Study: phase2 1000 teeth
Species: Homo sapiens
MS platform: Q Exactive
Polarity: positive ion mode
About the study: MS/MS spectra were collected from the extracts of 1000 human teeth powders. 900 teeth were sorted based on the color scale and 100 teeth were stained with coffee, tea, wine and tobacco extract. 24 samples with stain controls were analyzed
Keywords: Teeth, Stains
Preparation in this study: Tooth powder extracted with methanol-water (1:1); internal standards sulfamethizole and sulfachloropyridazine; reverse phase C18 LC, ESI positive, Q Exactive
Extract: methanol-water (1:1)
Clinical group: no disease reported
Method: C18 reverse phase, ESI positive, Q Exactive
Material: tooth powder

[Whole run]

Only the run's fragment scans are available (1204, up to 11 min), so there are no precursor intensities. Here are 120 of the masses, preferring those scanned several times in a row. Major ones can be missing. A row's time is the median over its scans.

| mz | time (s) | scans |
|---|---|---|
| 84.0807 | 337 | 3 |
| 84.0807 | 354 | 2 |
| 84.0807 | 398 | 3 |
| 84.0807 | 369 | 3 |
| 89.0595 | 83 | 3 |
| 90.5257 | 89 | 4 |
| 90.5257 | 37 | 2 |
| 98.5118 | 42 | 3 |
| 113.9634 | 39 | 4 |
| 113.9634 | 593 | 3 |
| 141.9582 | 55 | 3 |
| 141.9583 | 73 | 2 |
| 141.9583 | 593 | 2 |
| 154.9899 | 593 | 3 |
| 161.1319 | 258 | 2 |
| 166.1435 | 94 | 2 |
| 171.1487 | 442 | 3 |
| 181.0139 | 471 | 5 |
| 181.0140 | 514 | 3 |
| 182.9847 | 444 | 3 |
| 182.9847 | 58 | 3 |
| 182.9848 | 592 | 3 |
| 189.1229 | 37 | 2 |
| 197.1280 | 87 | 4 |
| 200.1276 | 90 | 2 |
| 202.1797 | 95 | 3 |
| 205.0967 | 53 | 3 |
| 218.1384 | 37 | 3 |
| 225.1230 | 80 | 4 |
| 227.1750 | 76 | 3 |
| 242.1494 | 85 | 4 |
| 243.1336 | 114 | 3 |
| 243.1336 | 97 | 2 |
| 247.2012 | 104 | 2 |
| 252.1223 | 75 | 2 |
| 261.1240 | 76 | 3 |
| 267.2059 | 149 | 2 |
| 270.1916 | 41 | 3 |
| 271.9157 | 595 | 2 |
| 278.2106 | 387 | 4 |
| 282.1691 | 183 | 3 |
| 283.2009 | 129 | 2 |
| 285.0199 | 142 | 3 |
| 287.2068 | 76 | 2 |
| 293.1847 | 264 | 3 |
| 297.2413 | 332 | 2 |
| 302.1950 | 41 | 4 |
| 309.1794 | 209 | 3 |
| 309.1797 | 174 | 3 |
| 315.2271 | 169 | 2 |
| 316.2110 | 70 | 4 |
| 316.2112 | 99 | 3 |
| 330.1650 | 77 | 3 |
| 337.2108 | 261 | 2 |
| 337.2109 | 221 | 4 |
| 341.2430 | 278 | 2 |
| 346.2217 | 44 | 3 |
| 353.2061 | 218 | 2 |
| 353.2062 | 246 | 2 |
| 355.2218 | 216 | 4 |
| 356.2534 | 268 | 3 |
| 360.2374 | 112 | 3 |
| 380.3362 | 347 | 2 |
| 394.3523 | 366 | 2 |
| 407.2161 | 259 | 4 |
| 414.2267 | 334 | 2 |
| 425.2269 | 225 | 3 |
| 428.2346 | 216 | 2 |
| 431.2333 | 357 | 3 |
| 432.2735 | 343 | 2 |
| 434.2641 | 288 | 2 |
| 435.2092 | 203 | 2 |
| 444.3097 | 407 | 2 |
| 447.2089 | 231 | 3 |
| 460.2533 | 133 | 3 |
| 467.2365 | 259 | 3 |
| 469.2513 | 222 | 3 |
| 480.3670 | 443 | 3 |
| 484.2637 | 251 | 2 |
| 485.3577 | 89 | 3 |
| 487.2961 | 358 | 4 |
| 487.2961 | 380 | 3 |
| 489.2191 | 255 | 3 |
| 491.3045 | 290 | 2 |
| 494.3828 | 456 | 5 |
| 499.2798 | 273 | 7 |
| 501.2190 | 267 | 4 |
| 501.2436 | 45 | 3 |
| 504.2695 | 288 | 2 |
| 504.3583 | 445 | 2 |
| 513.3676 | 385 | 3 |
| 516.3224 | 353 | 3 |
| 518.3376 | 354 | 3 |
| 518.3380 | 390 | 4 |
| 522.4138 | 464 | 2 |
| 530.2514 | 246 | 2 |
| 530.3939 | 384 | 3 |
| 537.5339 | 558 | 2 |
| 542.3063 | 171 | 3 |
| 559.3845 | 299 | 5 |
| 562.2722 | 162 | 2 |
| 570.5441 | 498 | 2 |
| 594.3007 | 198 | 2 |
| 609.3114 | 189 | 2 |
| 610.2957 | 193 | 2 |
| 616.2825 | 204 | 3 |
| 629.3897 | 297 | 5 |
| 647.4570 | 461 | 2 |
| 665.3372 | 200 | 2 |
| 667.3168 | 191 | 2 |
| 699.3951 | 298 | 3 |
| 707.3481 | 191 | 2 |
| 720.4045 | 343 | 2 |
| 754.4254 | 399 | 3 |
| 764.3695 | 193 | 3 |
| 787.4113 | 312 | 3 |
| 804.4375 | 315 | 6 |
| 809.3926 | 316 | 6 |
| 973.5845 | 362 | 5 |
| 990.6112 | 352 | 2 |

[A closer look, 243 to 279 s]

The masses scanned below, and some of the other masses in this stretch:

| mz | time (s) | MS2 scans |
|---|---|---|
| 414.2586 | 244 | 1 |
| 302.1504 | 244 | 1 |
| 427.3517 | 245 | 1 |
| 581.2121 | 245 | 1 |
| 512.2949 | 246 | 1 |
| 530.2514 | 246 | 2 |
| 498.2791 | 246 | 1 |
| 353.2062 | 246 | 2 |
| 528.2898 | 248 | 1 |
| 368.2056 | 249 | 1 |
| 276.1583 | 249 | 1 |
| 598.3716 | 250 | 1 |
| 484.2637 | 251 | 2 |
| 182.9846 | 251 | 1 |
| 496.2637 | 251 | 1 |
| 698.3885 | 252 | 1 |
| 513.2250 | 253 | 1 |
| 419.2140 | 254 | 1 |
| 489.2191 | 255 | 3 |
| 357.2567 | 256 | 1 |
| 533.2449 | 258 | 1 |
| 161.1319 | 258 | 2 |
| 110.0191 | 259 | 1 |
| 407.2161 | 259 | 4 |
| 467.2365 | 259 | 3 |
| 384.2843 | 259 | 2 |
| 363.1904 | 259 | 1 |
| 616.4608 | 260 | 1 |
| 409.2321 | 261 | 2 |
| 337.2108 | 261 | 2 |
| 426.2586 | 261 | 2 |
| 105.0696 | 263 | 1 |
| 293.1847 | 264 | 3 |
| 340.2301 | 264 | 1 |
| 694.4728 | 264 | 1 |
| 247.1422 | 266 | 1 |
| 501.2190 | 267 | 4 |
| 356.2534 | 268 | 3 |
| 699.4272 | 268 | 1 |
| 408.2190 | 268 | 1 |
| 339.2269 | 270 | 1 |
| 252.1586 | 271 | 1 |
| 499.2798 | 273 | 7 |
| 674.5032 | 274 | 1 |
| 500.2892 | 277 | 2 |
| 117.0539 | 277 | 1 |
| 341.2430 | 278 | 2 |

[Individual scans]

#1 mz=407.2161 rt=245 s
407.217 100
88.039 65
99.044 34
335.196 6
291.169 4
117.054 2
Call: Ion C21H31N2O6+, likely [M+H]+ of C21H30N2O6; structure open.
Fragment ions:
- 88.039 = C3H6NO2+
- 99.044 = C5H7O2+
- 291.169 = C16H23N2O3+
- 335.196 = C18H27N2O4+
- 407.217 = precursor

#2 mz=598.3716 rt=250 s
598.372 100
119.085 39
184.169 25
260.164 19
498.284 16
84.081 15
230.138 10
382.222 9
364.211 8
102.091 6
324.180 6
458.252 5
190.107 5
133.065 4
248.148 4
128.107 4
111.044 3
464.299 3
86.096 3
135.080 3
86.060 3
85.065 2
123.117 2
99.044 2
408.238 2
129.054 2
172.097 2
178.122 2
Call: Formula candidates: C35H52NO7+, score 0.73. Assuming C35H52NO7+: fragment formulas: 498.284 C29H40NO6+, 464.299 C26H42NO6+, 458.252 C26H36NO6+, 408.238 C22H34NO6+, 382.222 C20H32NO6+, 364.211 C20H30NO5+, 324.180 C17H26NO5+, 260.164 C16H22NO2+, 248.148 C11H22NO5+, 230.138 C11H20NO4+, 190.107 C8H16NO4+, 184.169 C11H22NO+, 172.097 C8H14NO3+, 135.080 C9H11O+, 133.065 C9H9O+, 129.054 C6H9O3+, 123.117 C9H15+, 119.085 C9H11+, 111.044 C6H7O2+, 99.044 C5H7O2+, 85.065 C5H9O+.

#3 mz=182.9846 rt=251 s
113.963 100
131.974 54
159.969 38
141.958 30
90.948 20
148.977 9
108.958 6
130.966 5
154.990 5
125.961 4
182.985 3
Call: Probably not a sample metabolite as such: iron adduct ion, FeC5H7N2O2+.

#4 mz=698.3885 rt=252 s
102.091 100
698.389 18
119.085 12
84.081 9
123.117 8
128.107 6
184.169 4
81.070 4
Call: Formula candidates: C39H56NO10+, score 0.59. Assuming C39H56NO10+: fragments: 184.169 C11H22NO+, 128.107 C7H14NO+, 123.117 C9H15+, 119.085 C9H11+, 102.091 C5H12NO+, 84.081 C5H10N+, 81.070 C6H9+.

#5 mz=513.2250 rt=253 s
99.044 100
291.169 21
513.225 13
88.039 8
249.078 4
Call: Formula candidates: C24H37N2O8S+, score 0.22. Small ions: 99.044 C5H7O2+, 88.039 C3H6NO2+.

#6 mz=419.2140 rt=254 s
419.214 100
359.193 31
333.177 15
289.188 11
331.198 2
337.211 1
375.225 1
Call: Ion C20H32N2NaO6+, likely [M+Na]+ of C20H32N2O6; structure open.
Fragment ions:
- 289.188 = C15H26N2NaO2+
- 331.198 = C17H28N2NaO3+
- 333.177 = C16H26N2NaO4+
- 337.211 = C18H29N2O4+
- 359.193 = C18H28N2NaO4+
- 419.214 = precursor

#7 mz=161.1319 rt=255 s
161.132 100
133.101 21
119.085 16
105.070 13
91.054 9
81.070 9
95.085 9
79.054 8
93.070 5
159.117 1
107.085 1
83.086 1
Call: The ion is C12H17+.
Fragment ions:
- 79.054 = C6H7+
- 81.070 = C6H9+
- 91.054 = C7H7+
- 93.070 = C7H9+
- 95.085 = C7H11+
- 105.070 = C8H9+
- 107.085 = C8H11+
- 119.085 = C9H11+
- 133.101 = C10H13+
- 161.132 = precursor

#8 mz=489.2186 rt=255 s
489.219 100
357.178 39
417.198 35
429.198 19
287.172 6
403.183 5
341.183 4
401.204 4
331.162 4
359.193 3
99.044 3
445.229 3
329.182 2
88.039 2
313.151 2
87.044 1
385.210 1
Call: Ion C23H34N2NaO8+, likely [M+Na]+ of C23H34N2O8; structure open.
Fragment ions:
- 88.039 = C3H6NO2+
- 99.044 = C5H7O2+
- 287.172 = C15H24N2NaO2+
- 313.151 = C16H22N2NaO3+
- 329.182 = C17H26N2NaO3+
- 331.162 = C16H24N2NaO4+
- 341.183 = C18H26N2NaO3+
- 357.178 = C18H26N2NaO4+
- 359.193 = C18H28N2NaO4+
- 401.204 = C20H30N2NaO5+
- 403.183 = C19H28N2NaO6+
- 417.198 = C20H30N2NaO6+
- 429.198 = C21H30N2NaO6+
- 445.229 = C22H34N2NaO6+
- 489.219 = precursor

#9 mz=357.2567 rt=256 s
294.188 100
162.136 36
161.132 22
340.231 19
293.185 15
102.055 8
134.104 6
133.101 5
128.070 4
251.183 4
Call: Tentative composition C18H34N3O4+. What was isolated is the M+1 isotope of that ion.

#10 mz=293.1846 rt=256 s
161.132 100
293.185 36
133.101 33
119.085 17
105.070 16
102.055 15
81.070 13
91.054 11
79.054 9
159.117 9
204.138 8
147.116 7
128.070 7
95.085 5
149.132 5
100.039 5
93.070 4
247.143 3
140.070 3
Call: Tentative composition C16H25N2O3+.
Fragment ions:
- 79.054 = C6H7+
- 81.070 = C6H9+
- 91.054 = C7H7+
- 93.070 = C7H9+
- 95.085 = C7H11+
- 100.039 = C4H6NO2+
- 102.055 = C4H8NO2+
- 105.070 = C8H9+
- 119.085 = C9H11+
- 128.070 = C6H10NO2+
- 133.101 = C10H13+
- 147.116 = C11H15+
- 149.132 = C11H17+
- 159.117 = C12H15+
- 161.132 = C12H17+
- 204.138 = C13H18NO+
- 293.185 = precursor

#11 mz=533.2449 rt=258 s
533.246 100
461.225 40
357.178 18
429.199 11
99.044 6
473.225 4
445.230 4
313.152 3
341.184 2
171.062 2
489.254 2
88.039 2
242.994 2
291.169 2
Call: Tentative composition C25H38N2NaO9+.
Fragment ions:
- 88.039 = C3H6NO2+
- 99.044 = C5H7O2+
- 171.062 = C6H12NaO4+
- 313.152 = C16H22N2NaO3+
- 341.184 = C18H26N2NaO3+
- 357.178 = C18H26N2NaO4+
- 429.199 = C21H30N2NaO6+
- 445.230 = C22H34N2NaO6+
- 461.225 = C22H34N2NaO7+
- 473.225 = C23H34N2NaO7+
- 489.254 = C24H38N2NaO7+
- 533.246 = precursor

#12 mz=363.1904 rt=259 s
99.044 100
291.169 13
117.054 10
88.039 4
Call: Ion C19H27N2O5+, likely [M+H]+ of C19H26N2O5; structure open.
Fragment ions:
- 88.039 = C3H6NO2+
- 99.044 = C5H7O2+
- 117.054 = C5H9O3+
- 291.169 = C16H23N2O3+

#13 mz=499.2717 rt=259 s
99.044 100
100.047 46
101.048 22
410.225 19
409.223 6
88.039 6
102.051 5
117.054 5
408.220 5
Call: Small ions: 99.044 C5H7O2+, 88.039 C3H6NO2+.

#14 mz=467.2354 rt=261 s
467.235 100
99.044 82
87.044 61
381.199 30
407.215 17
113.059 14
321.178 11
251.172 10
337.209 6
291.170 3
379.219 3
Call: Appears at about the same time as scan 8, and the two masses fit one molecule, C23H34N2O8, as [M+Na]+ there and [M+H]+ here. Going by this scan only: Ion C21H36N2NaO8+, likely [M+Na]+ of C21H36N2O8; structure open. Class: Carboxylic acids and derivatives. This scan alone may not settle the call.
Fragment ions:
- 87.044 = C4H7O2+
- 99.044 = C5H7O2+
- 113.059 = C6H9O2+
- 251.172 = C12H24N2NaO2+
- 291.170 = C16H23N2O3+
- 321.178 = C15H26N2NaO4+
- 337.209 = C16H30N2NaO4+
- 381.199 = C17H30N2NaO6+
- 407.215 = C19H32N2NaO6+
- 467.235 = precursor

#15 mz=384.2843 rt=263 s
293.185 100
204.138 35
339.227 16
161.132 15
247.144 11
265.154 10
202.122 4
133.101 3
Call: Formula candidates: C20H38N3O4+, score 0.10. Neutral losses: C2H7N to 339.227. Small ions: 161.132 C12H17+.

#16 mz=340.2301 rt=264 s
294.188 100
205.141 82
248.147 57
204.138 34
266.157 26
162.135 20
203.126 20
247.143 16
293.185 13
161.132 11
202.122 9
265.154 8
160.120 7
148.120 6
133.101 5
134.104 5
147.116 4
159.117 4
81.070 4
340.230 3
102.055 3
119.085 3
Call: Tentative composition C18H31N2O4+. What was isolated is the M+1 isotope of that ion.

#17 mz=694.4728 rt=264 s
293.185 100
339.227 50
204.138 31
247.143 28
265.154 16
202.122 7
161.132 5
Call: Small ions: 161.132 C12H17+.

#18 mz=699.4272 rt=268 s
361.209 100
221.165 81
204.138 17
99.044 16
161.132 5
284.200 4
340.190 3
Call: Small ions: 161.132 C12H17+, 99.044 C5H7O2+.

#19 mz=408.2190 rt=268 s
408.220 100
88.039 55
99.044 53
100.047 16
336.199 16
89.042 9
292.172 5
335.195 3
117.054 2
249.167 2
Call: Ion C21H31N2O6+, likely [M+H]+ of C21H30N2O6; structure open. What was isolated is the M+1 isotope of that ion.

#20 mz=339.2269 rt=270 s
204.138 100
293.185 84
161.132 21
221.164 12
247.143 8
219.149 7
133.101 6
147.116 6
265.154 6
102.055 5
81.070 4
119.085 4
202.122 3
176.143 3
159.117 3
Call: Ion C18H31N2O4+, likely [M+H]+ of C18H30N2O4; structure open.
Fragment ions:
- 102.055 = C4H8NO2+
- 133.101 = C10H13+
- 147.116 = C11H15+
- 161.132 = C12H17+
- 204.138 = C13H18NO+
- 219.149 = C13H19N2O+
- 221.164 = C13H21N2O+
- 265.154 = C14H21N2O3+
- 293.185 = C16H25N2O3+

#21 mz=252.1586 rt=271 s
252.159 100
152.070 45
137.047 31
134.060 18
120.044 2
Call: Ion C14H22NO3+, likely [M+H]+ of C14H21NO3; structure open. Class: Benzene and substituted derivatives.
Fragment ions:
- 134.060 = C8H8NO+
- 137.047 = C7H7NO2+•
- 152.070 = C8H10NO2+
- 252.159 = precursor
Ranked candidates for C14H21NO3 [M+H]+:
- 2-butoxyethyl 4-(methylamino)benzoate, CCCCOCCOC(=O)c1ccc(NC)cc1: 0.45
- 2-(2-methylpropoxy)ethyl 4-(methylamino)benzoate, CNc1ccc(C(=O)OCCOCC(C)C)cc1: 0.07
- 2-[(2-methylpropan-2-yl)oxy]ethyl 4-(methylamino)benzoate, CNc1ccc(C(=O)OCCOC(C)(C)C)cc1: 0.04
- something else: 0.44

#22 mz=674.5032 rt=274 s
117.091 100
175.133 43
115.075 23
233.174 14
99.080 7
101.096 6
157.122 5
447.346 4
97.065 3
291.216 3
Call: Likely PPG (11), CC(O)COC(C)COC(C)COC(C)COC(C)COC(C)COC(C)COC(C)COC(C)COC(C)COC(C)CO (C33H68O12, [M+NH4]+).
Fragment ions:
- 99.080 = C6H11O+
- 101.096 = C6H13O+
- 115.075 = C6H11O2+
- 117.091 = C6H13O2+
- 157.122 = C9H17O2+
- 175.133 = C9H19O3+
- 233.174 = C12H25O4+
Ranked candidates for C33H68O12 [M+NH4]+:
- PPG (11), CC(O)COC(C)COC(C)COC(C)COC(C)COC(C)COC(C)COC(C)COC(C)COC(C)COC(C)CO: 0.71
- something else: 0.29

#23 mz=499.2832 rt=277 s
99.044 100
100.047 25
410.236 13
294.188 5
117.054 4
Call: Formula candidates: C25H43N2O6S+, score 0.16. Small ions: 99.044 C5H7O2+.

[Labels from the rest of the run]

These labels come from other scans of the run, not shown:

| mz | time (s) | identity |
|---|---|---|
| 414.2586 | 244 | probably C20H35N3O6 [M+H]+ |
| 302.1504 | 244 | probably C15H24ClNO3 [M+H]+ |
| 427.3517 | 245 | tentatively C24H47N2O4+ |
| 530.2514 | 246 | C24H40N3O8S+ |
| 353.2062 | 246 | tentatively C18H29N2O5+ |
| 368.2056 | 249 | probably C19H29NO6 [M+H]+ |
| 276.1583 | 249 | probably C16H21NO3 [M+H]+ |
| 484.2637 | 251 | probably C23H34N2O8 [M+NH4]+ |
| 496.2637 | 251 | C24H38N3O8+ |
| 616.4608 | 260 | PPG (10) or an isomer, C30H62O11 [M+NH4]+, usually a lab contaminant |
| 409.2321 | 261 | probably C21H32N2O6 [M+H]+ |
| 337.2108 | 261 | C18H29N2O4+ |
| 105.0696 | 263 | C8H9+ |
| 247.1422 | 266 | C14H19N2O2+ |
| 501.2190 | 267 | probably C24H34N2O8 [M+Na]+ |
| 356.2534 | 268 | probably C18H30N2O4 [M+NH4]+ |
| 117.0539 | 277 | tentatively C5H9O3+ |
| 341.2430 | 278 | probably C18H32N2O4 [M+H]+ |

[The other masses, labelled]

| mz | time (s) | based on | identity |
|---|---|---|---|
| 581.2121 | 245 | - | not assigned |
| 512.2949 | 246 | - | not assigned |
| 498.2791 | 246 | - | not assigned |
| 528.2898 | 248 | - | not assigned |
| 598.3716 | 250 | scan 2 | not assigned |
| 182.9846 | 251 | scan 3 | probably an iron adduct ion |
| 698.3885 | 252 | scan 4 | not assigned |
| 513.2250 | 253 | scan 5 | not assigned |
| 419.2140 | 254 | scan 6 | probably C20H32N2O6 [M+Na]+ |
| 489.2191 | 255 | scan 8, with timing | probably C23H34N2O8 [M+Na]+, though it may just be [M+2Na-H]+ of the molecule that gives 467.2365 (C21H36N2O8) |
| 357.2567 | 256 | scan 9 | perhaps an isotope peak of C18H34N3O4+ |
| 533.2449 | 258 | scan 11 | tentatively C25H38N2NaO9+ |
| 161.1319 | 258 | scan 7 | C12H17+ |
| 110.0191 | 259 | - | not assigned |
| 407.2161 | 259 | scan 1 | probably C21H30N2O6 [M+H]+ |
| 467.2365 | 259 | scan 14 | probably C21H36N2O8 [M+Na]+ |
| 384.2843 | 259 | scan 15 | not assigned |
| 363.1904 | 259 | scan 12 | probably C19H26N2O5 [M+H]+ |
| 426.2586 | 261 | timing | probably [M+NH4]+ of the molecule that gives 409.2321 (C21H32N2O6) |
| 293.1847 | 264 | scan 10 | tentatively C16H25N2O3+ |
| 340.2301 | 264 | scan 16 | perhaps an isotope peak of C18H31N2O4+ |
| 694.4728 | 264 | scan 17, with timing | probably [2M+NH4]+ of the molecule that gives 356.2534 (C18H30N2O4) |
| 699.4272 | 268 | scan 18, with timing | probably [2M+Na]+ of the molecule that gives 356.2534 (C18H30N2O4) |
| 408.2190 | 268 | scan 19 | perhaps an isotope peak of C21H31N2O6+ |
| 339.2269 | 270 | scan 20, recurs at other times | probably C18H30N2O4 [M+H]+ (perhaps background, or a peak's tail) |
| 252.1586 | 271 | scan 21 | probably C14H21NO3 [M+H]+ |
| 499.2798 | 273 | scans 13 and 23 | not assigned |
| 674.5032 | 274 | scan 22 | likely PPG (11), C33H68O12 [M+NH4]+, usually a lab contaminant |
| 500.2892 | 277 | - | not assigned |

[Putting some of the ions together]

- At 261 s, 2 masses probably come from one molecule, C21H32N2O6: 409.2321 [M+H]+ and 426.2586 [M+NH4]+.
- At 268 s, 3 masses probably come from one molecule, C18H30N2O4: 356.2534 [M+NH4]+, 699.4272 [2M+Na]+ and 694.4728 [2M+NH4]+.